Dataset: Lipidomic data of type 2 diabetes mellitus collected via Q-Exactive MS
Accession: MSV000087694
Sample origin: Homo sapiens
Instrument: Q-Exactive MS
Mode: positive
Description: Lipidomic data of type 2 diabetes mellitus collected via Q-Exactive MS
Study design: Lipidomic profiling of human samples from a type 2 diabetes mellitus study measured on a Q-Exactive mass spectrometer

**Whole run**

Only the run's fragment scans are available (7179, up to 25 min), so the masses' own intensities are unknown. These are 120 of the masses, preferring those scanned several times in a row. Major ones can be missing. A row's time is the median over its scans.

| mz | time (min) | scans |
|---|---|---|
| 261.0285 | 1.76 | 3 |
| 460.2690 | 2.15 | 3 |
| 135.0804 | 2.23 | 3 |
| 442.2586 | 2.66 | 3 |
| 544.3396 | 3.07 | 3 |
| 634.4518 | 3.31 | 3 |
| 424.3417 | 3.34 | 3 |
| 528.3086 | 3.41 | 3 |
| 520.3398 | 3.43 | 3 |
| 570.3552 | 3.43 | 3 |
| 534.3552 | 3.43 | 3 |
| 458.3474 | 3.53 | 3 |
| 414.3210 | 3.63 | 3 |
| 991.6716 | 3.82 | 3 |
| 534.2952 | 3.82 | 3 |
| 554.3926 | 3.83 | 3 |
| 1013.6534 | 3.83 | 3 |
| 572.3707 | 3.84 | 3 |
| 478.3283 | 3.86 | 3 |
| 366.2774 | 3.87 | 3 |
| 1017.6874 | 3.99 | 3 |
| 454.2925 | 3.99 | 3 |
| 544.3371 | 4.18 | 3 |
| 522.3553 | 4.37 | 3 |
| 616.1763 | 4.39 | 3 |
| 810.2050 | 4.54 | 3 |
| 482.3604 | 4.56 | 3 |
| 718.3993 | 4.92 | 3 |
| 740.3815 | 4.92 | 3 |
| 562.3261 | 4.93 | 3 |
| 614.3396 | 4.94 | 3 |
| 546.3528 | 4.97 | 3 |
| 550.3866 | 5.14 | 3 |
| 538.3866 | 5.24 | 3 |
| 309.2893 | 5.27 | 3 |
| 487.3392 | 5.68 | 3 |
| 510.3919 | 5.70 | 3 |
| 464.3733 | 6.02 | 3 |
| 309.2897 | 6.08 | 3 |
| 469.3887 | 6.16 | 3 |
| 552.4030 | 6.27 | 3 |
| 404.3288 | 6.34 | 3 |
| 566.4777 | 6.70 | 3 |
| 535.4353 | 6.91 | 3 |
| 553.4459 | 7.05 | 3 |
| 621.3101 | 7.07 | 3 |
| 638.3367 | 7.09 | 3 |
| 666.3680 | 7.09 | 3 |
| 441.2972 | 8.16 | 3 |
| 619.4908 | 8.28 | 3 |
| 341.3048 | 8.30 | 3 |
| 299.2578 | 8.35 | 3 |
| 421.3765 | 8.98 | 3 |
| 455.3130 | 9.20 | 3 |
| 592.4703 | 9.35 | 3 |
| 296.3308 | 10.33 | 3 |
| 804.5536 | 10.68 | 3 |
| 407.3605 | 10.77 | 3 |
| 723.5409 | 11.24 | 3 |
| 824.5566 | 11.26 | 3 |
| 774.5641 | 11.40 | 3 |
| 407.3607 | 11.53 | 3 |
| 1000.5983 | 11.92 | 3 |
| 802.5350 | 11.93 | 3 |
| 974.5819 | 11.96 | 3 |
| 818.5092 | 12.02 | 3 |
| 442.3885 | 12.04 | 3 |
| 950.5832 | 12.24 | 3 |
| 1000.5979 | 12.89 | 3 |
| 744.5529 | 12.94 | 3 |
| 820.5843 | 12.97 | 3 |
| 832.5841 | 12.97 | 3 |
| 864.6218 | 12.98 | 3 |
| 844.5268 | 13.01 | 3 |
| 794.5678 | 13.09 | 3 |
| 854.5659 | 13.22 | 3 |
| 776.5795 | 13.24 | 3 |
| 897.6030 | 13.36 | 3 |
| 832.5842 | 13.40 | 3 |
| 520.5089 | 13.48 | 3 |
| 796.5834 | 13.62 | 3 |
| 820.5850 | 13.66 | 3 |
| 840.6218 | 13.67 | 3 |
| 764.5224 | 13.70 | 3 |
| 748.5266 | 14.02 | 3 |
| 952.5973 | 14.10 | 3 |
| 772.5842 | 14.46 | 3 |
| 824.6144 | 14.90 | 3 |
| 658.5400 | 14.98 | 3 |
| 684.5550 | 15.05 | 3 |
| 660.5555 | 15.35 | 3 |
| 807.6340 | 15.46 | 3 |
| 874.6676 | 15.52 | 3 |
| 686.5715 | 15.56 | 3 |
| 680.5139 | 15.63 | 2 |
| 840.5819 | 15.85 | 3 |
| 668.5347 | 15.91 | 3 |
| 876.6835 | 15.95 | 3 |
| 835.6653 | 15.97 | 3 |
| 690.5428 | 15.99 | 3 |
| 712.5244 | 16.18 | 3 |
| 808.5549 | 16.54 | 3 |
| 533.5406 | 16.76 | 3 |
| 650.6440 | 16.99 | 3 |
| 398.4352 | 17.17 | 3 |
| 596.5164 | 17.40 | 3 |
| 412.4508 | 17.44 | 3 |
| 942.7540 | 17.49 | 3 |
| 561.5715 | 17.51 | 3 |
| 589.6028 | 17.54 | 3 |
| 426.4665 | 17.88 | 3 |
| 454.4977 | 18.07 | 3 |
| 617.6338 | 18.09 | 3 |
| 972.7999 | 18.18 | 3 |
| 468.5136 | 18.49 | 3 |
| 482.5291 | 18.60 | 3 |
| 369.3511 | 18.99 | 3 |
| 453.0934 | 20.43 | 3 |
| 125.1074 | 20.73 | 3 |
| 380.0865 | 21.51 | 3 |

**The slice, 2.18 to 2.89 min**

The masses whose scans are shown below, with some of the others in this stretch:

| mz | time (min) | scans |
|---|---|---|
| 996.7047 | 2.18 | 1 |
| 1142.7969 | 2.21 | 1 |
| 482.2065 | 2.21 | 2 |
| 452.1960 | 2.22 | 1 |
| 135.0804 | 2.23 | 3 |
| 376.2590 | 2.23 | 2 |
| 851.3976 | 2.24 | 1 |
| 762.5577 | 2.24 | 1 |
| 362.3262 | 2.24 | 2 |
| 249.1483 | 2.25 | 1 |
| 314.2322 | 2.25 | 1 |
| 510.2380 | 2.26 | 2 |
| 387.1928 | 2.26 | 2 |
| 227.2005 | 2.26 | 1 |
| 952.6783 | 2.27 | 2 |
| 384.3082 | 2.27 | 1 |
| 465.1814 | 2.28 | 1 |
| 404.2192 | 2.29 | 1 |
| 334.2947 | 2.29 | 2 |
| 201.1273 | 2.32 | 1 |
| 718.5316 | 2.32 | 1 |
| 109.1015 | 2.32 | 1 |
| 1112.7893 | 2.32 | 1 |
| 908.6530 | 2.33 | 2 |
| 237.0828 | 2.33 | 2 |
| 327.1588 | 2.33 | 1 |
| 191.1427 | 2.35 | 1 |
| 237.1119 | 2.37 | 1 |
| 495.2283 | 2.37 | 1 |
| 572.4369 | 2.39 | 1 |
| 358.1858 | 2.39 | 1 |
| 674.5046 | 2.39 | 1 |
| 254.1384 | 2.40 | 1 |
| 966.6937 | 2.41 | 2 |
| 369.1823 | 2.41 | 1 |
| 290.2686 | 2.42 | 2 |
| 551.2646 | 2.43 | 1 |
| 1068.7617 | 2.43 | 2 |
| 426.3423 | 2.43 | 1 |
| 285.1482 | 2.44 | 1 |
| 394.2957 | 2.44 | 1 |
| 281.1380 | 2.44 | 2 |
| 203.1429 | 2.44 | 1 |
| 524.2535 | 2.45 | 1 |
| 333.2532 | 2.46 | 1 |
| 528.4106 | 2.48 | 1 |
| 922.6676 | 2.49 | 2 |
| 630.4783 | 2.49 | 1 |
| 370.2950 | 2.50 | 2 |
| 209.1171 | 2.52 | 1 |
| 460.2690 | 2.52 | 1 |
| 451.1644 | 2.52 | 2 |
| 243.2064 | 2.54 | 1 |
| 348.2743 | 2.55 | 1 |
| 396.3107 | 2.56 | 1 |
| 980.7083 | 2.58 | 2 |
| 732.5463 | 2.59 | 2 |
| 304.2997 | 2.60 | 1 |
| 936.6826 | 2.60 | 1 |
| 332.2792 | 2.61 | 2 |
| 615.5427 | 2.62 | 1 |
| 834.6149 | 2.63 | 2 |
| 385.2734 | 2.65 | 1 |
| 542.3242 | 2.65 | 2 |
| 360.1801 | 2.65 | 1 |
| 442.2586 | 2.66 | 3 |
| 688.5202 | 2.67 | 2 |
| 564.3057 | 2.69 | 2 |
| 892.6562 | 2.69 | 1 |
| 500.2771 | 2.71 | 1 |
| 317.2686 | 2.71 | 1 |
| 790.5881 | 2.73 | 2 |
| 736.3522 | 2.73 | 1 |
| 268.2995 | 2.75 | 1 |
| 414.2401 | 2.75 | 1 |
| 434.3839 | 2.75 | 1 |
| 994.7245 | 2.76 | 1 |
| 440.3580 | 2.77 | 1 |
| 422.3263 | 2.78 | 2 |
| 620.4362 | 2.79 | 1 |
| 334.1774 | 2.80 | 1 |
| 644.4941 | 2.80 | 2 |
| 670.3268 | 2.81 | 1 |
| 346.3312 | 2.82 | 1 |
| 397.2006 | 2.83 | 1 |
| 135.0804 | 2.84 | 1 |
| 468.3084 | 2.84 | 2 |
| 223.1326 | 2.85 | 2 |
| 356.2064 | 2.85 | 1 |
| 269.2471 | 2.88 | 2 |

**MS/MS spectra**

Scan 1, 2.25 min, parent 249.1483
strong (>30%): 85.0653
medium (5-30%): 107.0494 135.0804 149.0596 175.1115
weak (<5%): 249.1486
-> Ion formula C15H21O3+; adduct and structure open. Estimated probability 1.00.
Peak formulas, by exact mass: 249.1486 C15H21O3+ (precursor); 175.1115 C12H15O+ loss of C3H6O2; 149.0596 C9H9O2+; 135.0804 C9H11O+; 107.0494 C7H7O+; 85.0653 C5H9O+

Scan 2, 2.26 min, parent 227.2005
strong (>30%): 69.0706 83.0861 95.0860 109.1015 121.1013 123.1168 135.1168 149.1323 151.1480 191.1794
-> Ion C14H27O2+, likely [M+H]+ of C14H26O2; structure open. Estimated probability 0.95.
Peak formulas, by exact mass: 191.1794 C14H23+ loss of 2 H2O; 151.1480 C11H19+ loss of C3H8O2; 149.1323 C11H17+; 123.1168 C9H15+; 121.1013 C9H13+; 109.1015 C8H13+; 95.0860 C7H11+; 83.0861 C6H11+; 69.0706 C5H9+

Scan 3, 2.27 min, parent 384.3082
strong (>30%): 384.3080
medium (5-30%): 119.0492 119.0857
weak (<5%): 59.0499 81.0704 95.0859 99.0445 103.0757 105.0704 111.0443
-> Best ion formula, uncertain: C20H43NNaO4+. Another ion of the same compound would help confirm this.

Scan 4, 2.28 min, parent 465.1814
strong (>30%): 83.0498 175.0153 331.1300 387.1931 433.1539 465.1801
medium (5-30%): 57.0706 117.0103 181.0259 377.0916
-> Fragments with one fitting formula: 83.0498 C5H7O+.

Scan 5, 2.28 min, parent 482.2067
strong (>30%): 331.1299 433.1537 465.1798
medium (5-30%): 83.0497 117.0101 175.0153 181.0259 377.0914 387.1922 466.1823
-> Best ion formula, uncertain: C20H38NO8P2+. Estimated probability 0.72.
Peak formulas, by exact mass: 465.1798 C20H35O8P2+ loss of NH3; 433.1537 C19H31O7P2+; 181.0259 C5H10O5P+; 175.0153 C6H8O4P+; 83.0497 C5H7O+

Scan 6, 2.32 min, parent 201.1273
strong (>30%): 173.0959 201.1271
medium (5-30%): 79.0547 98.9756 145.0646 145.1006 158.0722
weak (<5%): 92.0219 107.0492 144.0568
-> Ion formula C14H17O+; adduct and structure open. Estimated probability 1.00.
Candidates for C14H18O2 [M+H-H2O]+, with the chance of each: 3-(4-ethoxyphenyl)cyclohex-2-en-1-ol, CCOc1ccc(C2=CC(O)CCC2)cc1 6%; cyclopenten-1-yl-(4-ethoxyphenyl)methanol, CCOc1ccc(C(O)C2=CCCC2)cc1 5%; 6-(4-ethoxyphenyl)bicyclo[3.1.0]hexan-6-ol, CCOc1ccc(C2(O)C3CCCC32)cc1 3%; 1-(4-ethoxyphenyl)cyclohex-2-en-1-ol, CCOc1ccc(C2(O)C=CCCC2)cc1 3%; not listed 83%
Peak formulas, by exact mass: 201.1271 C14H17O+ (precursor); 173.0959 C12H13O+ loss of C2H4; 158.0722 C11H10O+•; 145.1006 C11H13+ loss of C3H4O; 145.0646 C10H9O+ loss of C4H8; 107.0492 C7H7O+ loss of C7H10; 79.0547 C6H7+

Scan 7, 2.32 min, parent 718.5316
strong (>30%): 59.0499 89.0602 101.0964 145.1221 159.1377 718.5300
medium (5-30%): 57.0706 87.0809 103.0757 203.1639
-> Ion C35H76NO13+, likely [M+NH4]+ of C35H72O13; structure open. Estimated probability 0.95. Class: Organooxygen compounds.
Peak formulas, by exact mass: 718.5300 C35H76NO13+ (precursor); 203.1639 C11H23O3+; 159.1377 C9H19O2+; 145.1221 C8H17O2+; 103.0757 C5H11O2+; 101.0964 C6H13O+; 89.0602 C4H9O2+; 87.0809 C5H11O+; 59.0499 C3H7O+; 57.0706 C4H9+

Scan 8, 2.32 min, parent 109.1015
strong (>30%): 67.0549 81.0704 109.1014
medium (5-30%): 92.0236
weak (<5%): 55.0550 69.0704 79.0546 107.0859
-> Ion formula C8H13+; adduct and structure open. Estimated probability 1.00.
Peak formulas, by exact mass: 109.1014 C8H13+ (precursor); 81.0704 C6H9+ loss of C2H4; 67.0549 C5H7+ loss of C3H6

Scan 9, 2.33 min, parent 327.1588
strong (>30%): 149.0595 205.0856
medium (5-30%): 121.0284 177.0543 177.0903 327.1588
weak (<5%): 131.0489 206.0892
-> Ion C20H23O4+, likely [M+H]+ of C20H22O4; structure open. Estimated probability 0.96. Class: Organooxygen compounds.
Candidates for C20H22O4 [M+H]+, with the chance of each: CCOc1ccc(C(=O)CCC(=O)c2ccc(OCC)cc2)cc1 (in silico) 21%; not listed 79%
Peak formulas, by exact mass: 327.1588 C20H23O4+ (precursor); 205.0856 C12H13O3+; 177.0543 C10H9O3+; 149.0595 C9H9O2+; 131.0489 C9H7O+; 121.0284 C7H5O2+

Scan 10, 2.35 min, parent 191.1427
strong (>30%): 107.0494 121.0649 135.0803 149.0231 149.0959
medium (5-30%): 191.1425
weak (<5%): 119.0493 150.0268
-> Ion formula C13H19O+; adduct and structure open. Estimated probability 1.00.
Peak formulas, by exact mass: 191.1425 C13H19O+ (precursor); 149.0959 C10H13O+ loss of C3H6; 135.0803 C9H11O+ loss of C4H8; 121.0649 C8H9O+ loss of C5H10; 107.0494 C7H7O+ loss of C6H12

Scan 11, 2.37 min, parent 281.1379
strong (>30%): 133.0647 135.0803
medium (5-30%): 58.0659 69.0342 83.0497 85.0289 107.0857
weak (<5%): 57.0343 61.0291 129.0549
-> Ion formula C15H21O5+; adduct and structure open. Estimated probability 0.98.
Peak formulas, by exact mass: 135.0803 C9H11O+; 133.0647 C9H9O+; 129.0549 C6H9O3+; 107.0857 C8H11+; 85.0289 C4H5O2+; 83.0497 C5H7O+; 69.0342 C4H5O+; 61.0291 C2H5O2+; 57.0343 C3H5O+

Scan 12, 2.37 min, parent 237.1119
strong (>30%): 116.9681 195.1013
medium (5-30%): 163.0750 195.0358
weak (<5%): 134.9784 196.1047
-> Ion formula C13H17O4+; adduct and structure open. Estimated probability 0.94.
Peak formulas, by exact mass: 195.1013 C11H15O3+ loss of C2H2O; 163.0750 C10H11O2+ loss of C3H6O2

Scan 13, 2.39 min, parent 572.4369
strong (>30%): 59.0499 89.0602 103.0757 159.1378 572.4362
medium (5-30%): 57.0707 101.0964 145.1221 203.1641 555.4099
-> Ion C28H62NO10+, likely [M+NH4]+ of C28H58O10; structure open. Estimated probability 0.96. Class: Organooxygen compounds.
Peak formulas, by exact mass: 572.4362 C28H62NO10+ (precursor); 555.4099 C28H59O10+ loss of NH3; 203.1641 C11H23O3+; 159.1378 C9H19O2+; 145.1221 C8H17O2+; 103.0757 C5H11O2+; 101.0964 C6H13O+; 89.0602 C4H9O2+; 59.0499 C3H7O+; 57.0707 C4H9+

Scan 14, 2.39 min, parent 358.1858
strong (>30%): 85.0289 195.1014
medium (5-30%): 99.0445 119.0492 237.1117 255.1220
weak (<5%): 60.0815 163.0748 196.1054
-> Ion formula C17H28NO7+; adduct and structure open. Estimated probability 0.97.
Peak formulas, by exact mass: 195.1014 C11H15O3+; 119.0492 C8H7O+; 99.0445 C5H7O2+; 85.0289 C4H5O2+

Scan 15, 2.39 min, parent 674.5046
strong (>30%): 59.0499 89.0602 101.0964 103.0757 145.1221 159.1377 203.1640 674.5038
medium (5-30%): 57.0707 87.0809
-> Ion C33H72NO12+, likely [M+NH4]+ of C33H68O12; structure open. Estimated probability 0.92.
Peak formulas, by exact mass: 674.5038 C33H72NO12+ (precursor); 203.1640 C11H23O3+; 159.1377 C9H19O2+; 145.1221 C8H17O2+; 103.0757 C5H11O2+; 101.0964 C6H13O+; 89.0602 C4H9O2+; 87.0809 C5H11O+; 59.0499 C3H7O+; 57.0707 C4H9+

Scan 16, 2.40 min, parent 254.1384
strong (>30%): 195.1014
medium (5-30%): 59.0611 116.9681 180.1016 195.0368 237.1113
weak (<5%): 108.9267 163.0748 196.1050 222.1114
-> Ion formula C13H20NO4+; adduct and structure open. Another ion of the same compound would help confirm this. Estimated probability 0.92.
Peak formulas, by exact mass: 195.1014 C11H15O3+ loss of C2H5NO; 180.1016 C10H14NO2+ loss of C3H6O2

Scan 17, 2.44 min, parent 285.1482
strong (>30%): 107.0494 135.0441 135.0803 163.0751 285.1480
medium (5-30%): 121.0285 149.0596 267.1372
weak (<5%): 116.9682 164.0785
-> Ion C18H21O3+, likely [M+H]+ of C18H20O3; structure open. Estimated probability 0.99.
Candidates for C18H20O3 [M+H]+, with the chance of each: 1,2-bis(4-ethoxyphenyl)ethanone, CCOc1ccc(CC(=O)c2ccc(OCC)cc2)cc1 16%; 2,2-bis(4-ethoxyphenyl)acetaldehyde, CCOc1ccc(C(C=O)c2ccc(OCC)cc2)cc1 9%; not listed 75%
Peak formulas, by exact mass: 285.1480 C18H21O3+ (precursor); 163.0751 C10H11O2+; 149.0596 C9H9O2+; 135.0803 C9H11O+; 135.0441 C8H7O2+; 121.0285 C7H5O2+; 107.0494 C7H7O+

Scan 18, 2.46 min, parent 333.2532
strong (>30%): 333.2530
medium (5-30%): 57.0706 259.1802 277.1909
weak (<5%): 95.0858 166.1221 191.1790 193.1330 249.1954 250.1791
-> Ion C20H33N2O2+, likely [M+H]+ of C20H32N2O2; structure open. Estimated probability 0.96.
Candidates for C20H32N2O2 [M+H]+, with the chance of each: CC(C)(C)C(=O)Nc1cc(NC(=O)C(C)(C)C)cc(C(C)(C)C)c1 (in silico) 20%; not listed 80%
Peak formulas, by exact mass: 333.2530 C20H33N2O2+ (precursor); 277.1909 C16H25N2O2+ loss of C4H8; 259.1802 C16H23N2O+ loss of C4H10O; 191.1790 C14H23+; 95.0858 C7H11+; 57.0706 C4H9+

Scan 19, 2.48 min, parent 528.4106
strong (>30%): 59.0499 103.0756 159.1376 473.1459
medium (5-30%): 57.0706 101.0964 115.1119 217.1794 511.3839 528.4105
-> Ion C26H58NO9+, likely [M+NH4]+ of C26H54O9; structure open. Estimated probability 0.91. Class: Organooxygen compounds.
Peak formulas, by exact mass: 528.4105 C26H58NO9+ (precursor); 511.3839 C26H55O9+ loss of NH3; 217.1794 C12H25O3+; 159.1376 C9H19O2+; 115.1119 C7H15O+; 103.0756 C5H11O2+; 101.0964 C6H13O+; 59.0499 C3H7O+; 57.0706 C4H9+

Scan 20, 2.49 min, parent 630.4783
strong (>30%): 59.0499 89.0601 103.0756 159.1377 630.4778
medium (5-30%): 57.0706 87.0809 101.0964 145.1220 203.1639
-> Ion C31H68NO11+, likely [M+NH4]+ of C31H64O11; structure open. Estimated probability 0.95. Class: Organooxygen compounds.
Peak formulas, by exact mass: 630.4778 C31H68NO11+ (precursor); 203.1639 C11H23O3+; 159.1377 C9H19O2+; 145.1220 C8H17O2+; 103.0756 C5H11O2+; 101.0964 C6H13O+; 89.0601 C4H9O2+; 87.0809 C5H11O+; 59.0499 C3H7O+; 57.0706 C4H9+

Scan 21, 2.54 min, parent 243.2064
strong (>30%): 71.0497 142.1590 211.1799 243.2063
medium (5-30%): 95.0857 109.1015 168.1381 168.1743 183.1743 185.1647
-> Losses from the precursor: CH4O to 211.1799, C2H5NO2 to 168.1743. Fragments with one fitting formula: 142.1590 C9H20N+, 109.1015 C8H13+, 95.0857 C7H11+, 71.0497 C4H7O+.

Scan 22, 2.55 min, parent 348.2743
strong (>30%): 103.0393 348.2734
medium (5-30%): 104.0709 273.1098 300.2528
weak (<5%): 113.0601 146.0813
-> Best ion formula, uncertain: C18H38NO5+. Estimated probability 0.50.
Peak formulas, by exact mass: 348.2734 C18H38NO5+ (precursor); 146.0813 C6H12NO3+; 104.0709 C4H10NO2+; 103.0393 C4H7O3+

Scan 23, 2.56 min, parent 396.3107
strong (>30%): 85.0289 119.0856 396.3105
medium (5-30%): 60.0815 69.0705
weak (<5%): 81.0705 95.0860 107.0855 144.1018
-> Ion formula C23H42NO4+; adduct and structure open. Estimated probability 1.00. Class: Fatty Acyls.
Peak formulas, by exact mass: 396.3105 C23H42NO4+ (precursor); 144.1018 C7H14NO2+; 119.0856 C9H11+; 85.0289 C4H5O2+; 81.0705 C6H9+; 69.0705 C5H9+; 60.0815 C3H10N+

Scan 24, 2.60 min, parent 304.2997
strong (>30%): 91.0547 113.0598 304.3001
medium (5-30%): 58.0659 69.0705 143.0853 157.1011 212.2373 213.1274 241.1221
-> [M]+ of C21H38N: Benzododecinium, CCCCCCCCCCCC[N+](C)(C)Cc1ccccc1, or an isomer much like it. Estimated probability 0.92.
Candidates for C21H38N [M]+, with the chance of each: Benzododecinium, CCCCCCCCCCCC[N+](C)(C)Cc1ccccc1 46%; not listed 54%
Peak formulas, by exact mass: 304.3001 C21H38N+ (precursor); 212.2373 C14H30N+ loss of C7H8; 91.0547 C7H7+; 69.0705 C5H9+; 58.0659 C3H8N+

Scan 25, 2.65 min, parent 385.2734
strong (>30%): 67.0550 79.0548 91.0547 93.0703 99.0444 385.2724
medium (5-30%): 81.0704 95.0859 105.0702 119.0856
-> Ion formula C25H37O3+; adduct and structure open. Estimated probability 0.95.
Peak formulas, by exact mass: 385.2724 C25H37O3+ (precursor); 119.0856 C9H11+; 105.0702 C8H9+; 99.0444 C5H7O2+; 95.0859 C7H11+; 93.0703 C7H9+; 91.0547 C7H7+; 81.0704 C6H9+; 79.0548 C6H7+; 67.0550 C5H7+

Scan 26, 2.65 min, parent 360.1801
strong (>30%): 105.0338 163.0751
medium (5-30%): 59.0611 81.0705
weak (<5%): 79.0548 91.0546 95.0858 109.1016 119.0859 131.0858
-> [M+NH4]+ of C20H22O5; best candidate, uncertain: Di(propylene glycol) dibenzoate, CC(COCC(C)OC(=O)c1ccccc1)OC(=O)c1ccccc1. Estimated probability 0.60.
Candidates for C20H22O5 [M+NH4]+, with the chance of each: Di(propylene glycol) dibenzoate, CC(COCC(C)OC(=O)c1ccccc1)OC(=O)c1ccccc1 60%; 2-(2-benzoyloxypropoxy)propyl benzoate, CC(COC(=O)c1ccccc1)OCC(C)OC(=O)c1ccccc1 14%; 2-(1-benzoyloxypropan-2-yloxy)propyl benzoate, CC(COC(=O)c1ccccc1)OC(C)COC(=O)c1ccccc1 6%; 3-(3-benzoyloxypropoxy)propyl benzoate, O=C(OCCCOCCCOC(=O)c1ccccc1)c1ccccc1 4%; not listed 16%
Peak formulas, by exact mass: 163.0751 C10H11O2+; 105.0338 C7H5O+; 95.0858 C7H11+; 91.0546 C7H7+; 81.0705 C6H9+; 79.0548 C6H7+

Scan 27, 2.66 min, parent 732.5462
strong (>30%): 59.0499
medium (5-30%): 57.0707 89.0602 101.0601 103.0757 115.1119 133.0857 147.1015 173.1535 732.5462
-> Ion C36H78NO13+, likely [M+NH4]+ of C36H74O13; structure open. Estimated probability 0.92. Class: Organooxygen compounds.
Peak formulas, by exact mass: 732.5462 C36H78NO13+ (precursor); 173.1535 C10H21O2+; 147.1015 C7H15O3+; 133.0857 C6H13O3+; 115.1119 C7H15O+; 103.0757 C5H11O2+; 101.0601 C5H9O2+; 89.0602 C4H9O2+; 59.0499 C3H7O+; 57.0707 C4H9+

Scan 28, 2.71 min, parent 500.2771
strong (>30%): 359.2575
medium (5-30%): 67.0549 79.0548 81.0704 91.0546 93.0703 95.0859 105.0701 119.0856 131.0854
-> Level 3: LPE 20:5 | C25H42NO7P | [M+H]+.
Peak formulas, by exact mass: 131.0854 C10H11+; 119.0856 C9H11+; 105.0701 C8H9+; 95.0859 C7H11+; 93.0703 C7H9+; 91.0546 C7H7+; 81.0704 C6H9+; 79.0548 C6H7+; 67.0549 C5H7+

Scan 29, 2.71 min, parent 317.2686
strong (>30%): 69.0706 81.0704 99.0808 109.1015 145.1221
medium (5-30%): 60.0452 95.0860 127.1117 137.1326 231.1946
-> Ion formula C18H37O4+; adduct and structure open. Estimated probability 0.99.
Peak formulas, by exact mass: 145.1221 C8H17O2+; 137.1326 C10H17+; 127.1117 C8H15O+; 109.1015 C8H13+; 99.0808 C6H11O+; 95.0860 C7H11+; 81.0704 C6H9+; 69.0706 C5H9+

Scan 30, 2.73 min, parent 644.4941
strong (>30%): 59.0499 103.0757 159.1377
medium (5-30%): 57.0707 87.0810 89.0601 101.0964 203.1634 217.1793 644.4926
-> Ion C32H70NO11+, likely [M+NH4]+ of C32H66O11; structure open. Estimated probability 0.91. Class: Organooxygen compounds.
Peak formulas, by exact mass: 644.4926 C32H70NO11+ (precursor); 159.1377 C9H19O2+; 103.0757 C5H11O2+; 101.0964 C6H13O+; 89.0601 C4H9O2+; 87.0810 C5H11O+; 59.0499 C3H7O+; 57.0707 C4H9+

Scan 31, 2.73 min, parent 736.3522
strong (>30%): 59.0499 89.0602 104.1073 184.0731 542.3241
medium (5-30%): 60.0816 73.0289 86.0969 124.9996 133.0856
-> Fragments with one fitting formula: 104.1073 C5H14NO+, 89.0602 C4H9O2+, 86.0969 C5H12N+, 73.0289 C3H5O2+.

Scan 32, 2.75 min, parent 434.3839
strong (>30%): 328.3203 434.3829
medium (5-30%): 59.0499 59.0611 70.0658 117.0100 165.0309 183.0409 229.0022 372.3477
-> Fragments with one fitting formula: 70.0658 C4H8N+, 59.0611 C2H7N2+, 59.0499 C3H7O+.

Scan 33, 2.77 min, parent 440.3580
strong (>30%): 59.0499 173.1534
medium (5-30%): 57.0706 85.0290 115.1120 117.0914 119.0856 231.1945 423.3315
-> Ion C22H50NO7+, likely [M+NH4]+ of C22H46O7; structure open. Estimated probability 0.97. Class: Organooxygen compounds.
Candidates for C22H46O7 [M+NH4]+, with the chance of each: CCCCOCC(C)OCC(C)OCC(C)OCC(C)OCC(C)OCC(C)O 29%; CCCCOC(C)COC(C)COC(C)COC(C)COC(C)COC(C)CO 18%; CC(C)COC(C)COC(C)COC(C)COC(C)COC(C)COC(C)CO 4%; not listed 49%
Peak formulas, by exact mass: 423.3315 C22H47O7+ loss of NH3; 173.1534 C10H21O2+; 119.0856 C9H11+; 117.0914 C6H13O2+; 115.1120 C7H15O+; 85.0290 C4H5O2+; 59.0499 C3H7O+; 57.0706 C4H9+

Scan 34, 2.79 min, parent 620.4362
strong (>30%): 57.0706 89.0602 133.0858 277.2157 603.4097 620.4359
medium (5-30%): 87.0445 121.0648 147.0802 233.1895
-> Ion C32H62NO10+, likely [M+NH4]+ of C32H58O10; structure open. Estimated probability 0.99.
Candidates for C32H58O10 [M+NH4]+, with the chance of each: Igepal CA, CC(C)(C)CC(C)(C)c1ccc(OCCOCCOCCOCCOCCOCCOCCOCCOCCO)cc1 48%; CCCCCCCCc1ccc(OCCOCCOCCOCCOCCOCCOCCOCCOCCO)cc1 10%; not listed 42%
Peak formulas, by exact mass: 620.4359 C32H62NO10+ (precursor); 603.4097 C32H59O10+ loss of NH3; 147.0802 C10H11O+; 133.0858 C6H13O3+; 121.0648 C8H9O+; 89.0602 C4H9O2+; 87.0445 C4H7O2+; 57.0706 C4H9+

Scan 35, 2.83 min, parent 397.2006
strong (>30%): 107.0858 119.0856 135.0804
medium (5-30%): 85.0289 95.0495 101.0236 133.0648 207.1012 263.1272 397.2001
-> Best ion formula, uncertain: C24H29O5+. Estimated probability 0.74.
Peak formulas, by exact mass: 397.2001 C24H29O5+ (precursor); 207.1012 C12H15O3+; 135.0804 C9H11O+; 133.0648 C9H9O+; 119.0856 C9H11+; 107.0858 C8H11+; 101.0236 C4H5O3+; 95.0495 C6H7O+; 85.0289 C4H5O2+

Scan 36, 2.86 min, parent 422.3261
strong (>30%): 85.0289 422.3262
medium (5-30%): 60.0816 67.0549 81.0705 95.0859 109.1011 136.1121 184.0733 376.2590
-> Ion formula C25H44NO4+; adduct and structure open. Estimated probability 1.00. Class: Fatty Acyls.
Peak formulas, by exact mass: 422.3262 C25H44NO4+ (precursor); 136.1121 C9H14N+; 109.1011 C8H13+; 95.0859 C7H11+; 85.0289 C4H5O2+; 81.0705 C6H9+; 67.0549 C5H7+; 60.0816 C3H10N+

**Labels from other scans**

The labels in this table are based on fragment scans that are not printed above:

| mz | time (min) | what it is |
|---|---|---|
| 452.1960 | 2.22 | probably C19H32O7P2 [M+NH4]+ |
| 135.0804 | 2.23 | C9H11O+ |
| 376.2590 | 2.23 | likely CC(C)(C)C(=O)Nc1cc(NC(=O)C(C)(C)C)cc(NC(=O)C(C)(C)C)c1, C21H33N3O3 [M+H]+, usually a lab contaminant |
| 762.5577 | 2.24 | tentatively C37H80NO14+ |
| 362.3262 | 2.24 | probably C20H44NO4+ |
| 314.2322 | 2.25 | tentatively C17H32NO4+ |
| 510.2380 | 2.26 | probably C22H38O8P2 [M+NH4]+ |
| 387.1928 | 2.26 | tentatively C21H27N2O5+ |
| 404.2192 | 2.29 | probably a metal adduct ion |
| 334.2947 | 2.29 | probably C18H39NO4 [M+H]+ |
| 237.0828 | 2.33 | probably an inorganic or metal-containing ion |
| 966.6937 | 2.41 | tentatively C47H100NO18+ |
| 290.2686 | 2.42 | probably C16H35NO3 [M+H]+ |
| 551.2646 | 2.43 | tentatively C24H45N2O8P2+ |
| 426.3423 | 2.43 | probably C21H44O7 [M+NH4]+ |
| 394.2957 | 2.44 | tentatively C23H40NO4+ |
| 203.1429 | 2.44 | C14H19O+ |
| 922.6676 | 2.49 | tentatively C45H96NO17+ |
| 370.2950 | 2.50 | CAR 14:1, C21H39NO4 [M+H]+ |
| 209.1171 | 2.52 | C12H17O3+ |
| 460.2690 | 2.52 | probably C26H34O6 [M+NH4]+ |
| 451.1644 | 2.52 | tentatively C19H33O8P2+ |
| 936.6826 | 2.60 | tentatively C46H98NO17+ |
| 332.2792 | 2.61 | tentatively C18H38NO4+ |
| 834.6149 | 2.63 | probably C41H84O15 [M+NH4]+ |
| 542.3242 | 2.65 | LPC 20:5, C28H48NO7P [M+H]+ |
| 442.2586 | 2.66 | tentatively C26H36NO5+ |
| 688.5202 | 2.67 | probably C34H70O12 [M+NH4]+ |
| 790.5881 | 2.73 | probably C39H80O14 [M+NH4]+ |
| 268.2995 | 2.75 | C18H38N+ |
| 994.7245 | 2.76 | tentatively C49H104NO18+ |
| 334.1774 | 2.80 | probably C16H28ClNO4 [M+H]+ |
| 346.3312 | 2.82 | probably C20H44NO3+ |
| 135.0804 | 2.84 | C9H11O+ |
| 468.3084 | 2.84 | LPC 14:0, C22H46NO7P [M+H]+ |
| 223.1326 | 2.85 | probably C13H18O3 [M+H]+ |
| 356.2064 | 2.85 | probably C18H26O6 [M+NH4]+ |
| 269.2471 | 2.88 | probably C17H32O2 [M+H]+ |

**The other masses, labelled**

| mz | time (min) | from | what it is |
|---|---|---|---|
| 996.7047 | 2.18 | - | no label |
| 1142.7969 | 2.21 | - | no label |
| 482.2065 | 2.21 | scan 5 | tentatively C20H38NO8P2+ |
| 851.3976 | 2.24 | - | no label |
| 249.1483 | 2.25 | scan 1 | C15H21O3+ |
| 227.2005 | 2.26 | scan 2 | probably C14H26O2 [M+H]+ |
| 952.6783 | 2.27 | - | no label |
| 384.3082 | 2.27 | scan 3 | tentatively C20H43NNaO4+ |
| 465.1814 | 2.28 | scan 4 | no label |
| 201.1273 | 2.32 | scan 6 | C14H17O+ |
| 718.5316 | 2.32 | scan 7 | probably C35H72O13 [M+NH4]+ |
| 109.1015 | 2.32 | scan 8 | C8H13+ |
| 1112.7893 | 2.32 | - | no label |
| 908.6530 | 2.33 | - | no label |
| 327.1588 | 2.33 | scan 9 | probably C20H22O4 [M+H]+ |
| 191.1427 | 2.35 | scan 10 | C13H19O+ |
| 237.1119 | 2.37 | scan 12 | C13H17O4+ |
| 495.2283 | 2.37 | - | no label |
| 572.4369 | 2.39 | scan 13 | probably C28H58O10 [M+NH4]+ |
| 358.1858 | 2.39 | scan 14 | C17H28NO7+ |
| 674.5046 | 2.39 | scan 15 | probably C33H68O12 [M+NH4]+ |
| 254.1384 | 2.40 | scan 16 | probably C13H20NO4+ |
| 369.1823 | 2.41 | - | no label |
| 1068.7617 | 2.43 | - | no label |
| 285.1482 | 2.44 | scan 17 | probably C18H20O3 [M+H]+ |
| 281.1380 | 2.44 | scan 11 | C15H21O5+ |
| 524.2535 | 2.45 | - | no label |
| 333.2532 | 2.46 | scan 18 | probably C20H32N2O2 [M+H]+ |
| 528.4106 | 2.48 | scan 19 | probably C26H54O9 [M+NH4]+ |
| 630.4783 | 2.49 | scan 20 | probably C31H64O11 [M+NH4]+ |
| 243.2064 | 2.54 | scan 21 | no label |
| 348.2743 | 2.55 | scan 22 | tentatively C18H38NO5+ |
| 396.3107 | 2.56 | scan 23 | C23H42NO4+ |
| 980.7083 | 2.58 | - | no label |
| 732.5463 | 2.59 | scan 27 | probably C36H74O13 [M+NH4]+ |
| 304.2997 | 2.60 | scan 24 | Benzododecinium or an isomer, C21H38N [M]+, usually a lab contaminant |
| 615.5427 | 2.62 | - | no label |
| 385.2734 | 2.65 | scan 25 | C25H37O3+ |
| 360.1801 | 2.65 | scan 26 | tentatively Di(propylene glycol) dibenzoate, C20H22O5 [M+NH4]+, usually a lab contaminant |
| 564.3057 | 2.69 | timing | probably [M+Na]+ of the molecule that gives 542.3242 (LPC 20:5) |
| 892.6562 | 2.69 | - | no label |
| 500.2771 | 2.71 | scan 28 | LPE 20:5, C25H42NO7P [M+H]+ |
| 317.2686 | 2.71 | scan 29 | C18H37O4+ |
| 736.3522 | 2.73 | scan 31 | no label |
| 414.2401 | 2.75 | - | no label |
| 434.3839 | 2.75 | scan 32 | no label |
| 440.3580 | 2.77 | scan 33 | probably C22H46O7 [M+NH4]+ |
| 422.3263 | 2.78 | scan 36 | C25H44NO4+ |
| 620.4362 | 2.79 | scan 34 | probably C32H58O10 [M+NH4]+ |
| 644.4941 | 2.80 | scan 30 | probably C32H66O11 [M+NH4]+ |
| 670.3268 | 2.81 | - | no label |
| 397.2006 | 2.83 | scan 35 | tentatively C24H29O5+ |

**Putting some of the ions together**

- At 2.65 min, 2 masses probably come from one molecule, LPC 20:5 (C28H48NO7P): 542.3242 [M+H]+ and 564.3057 [M+Na]+.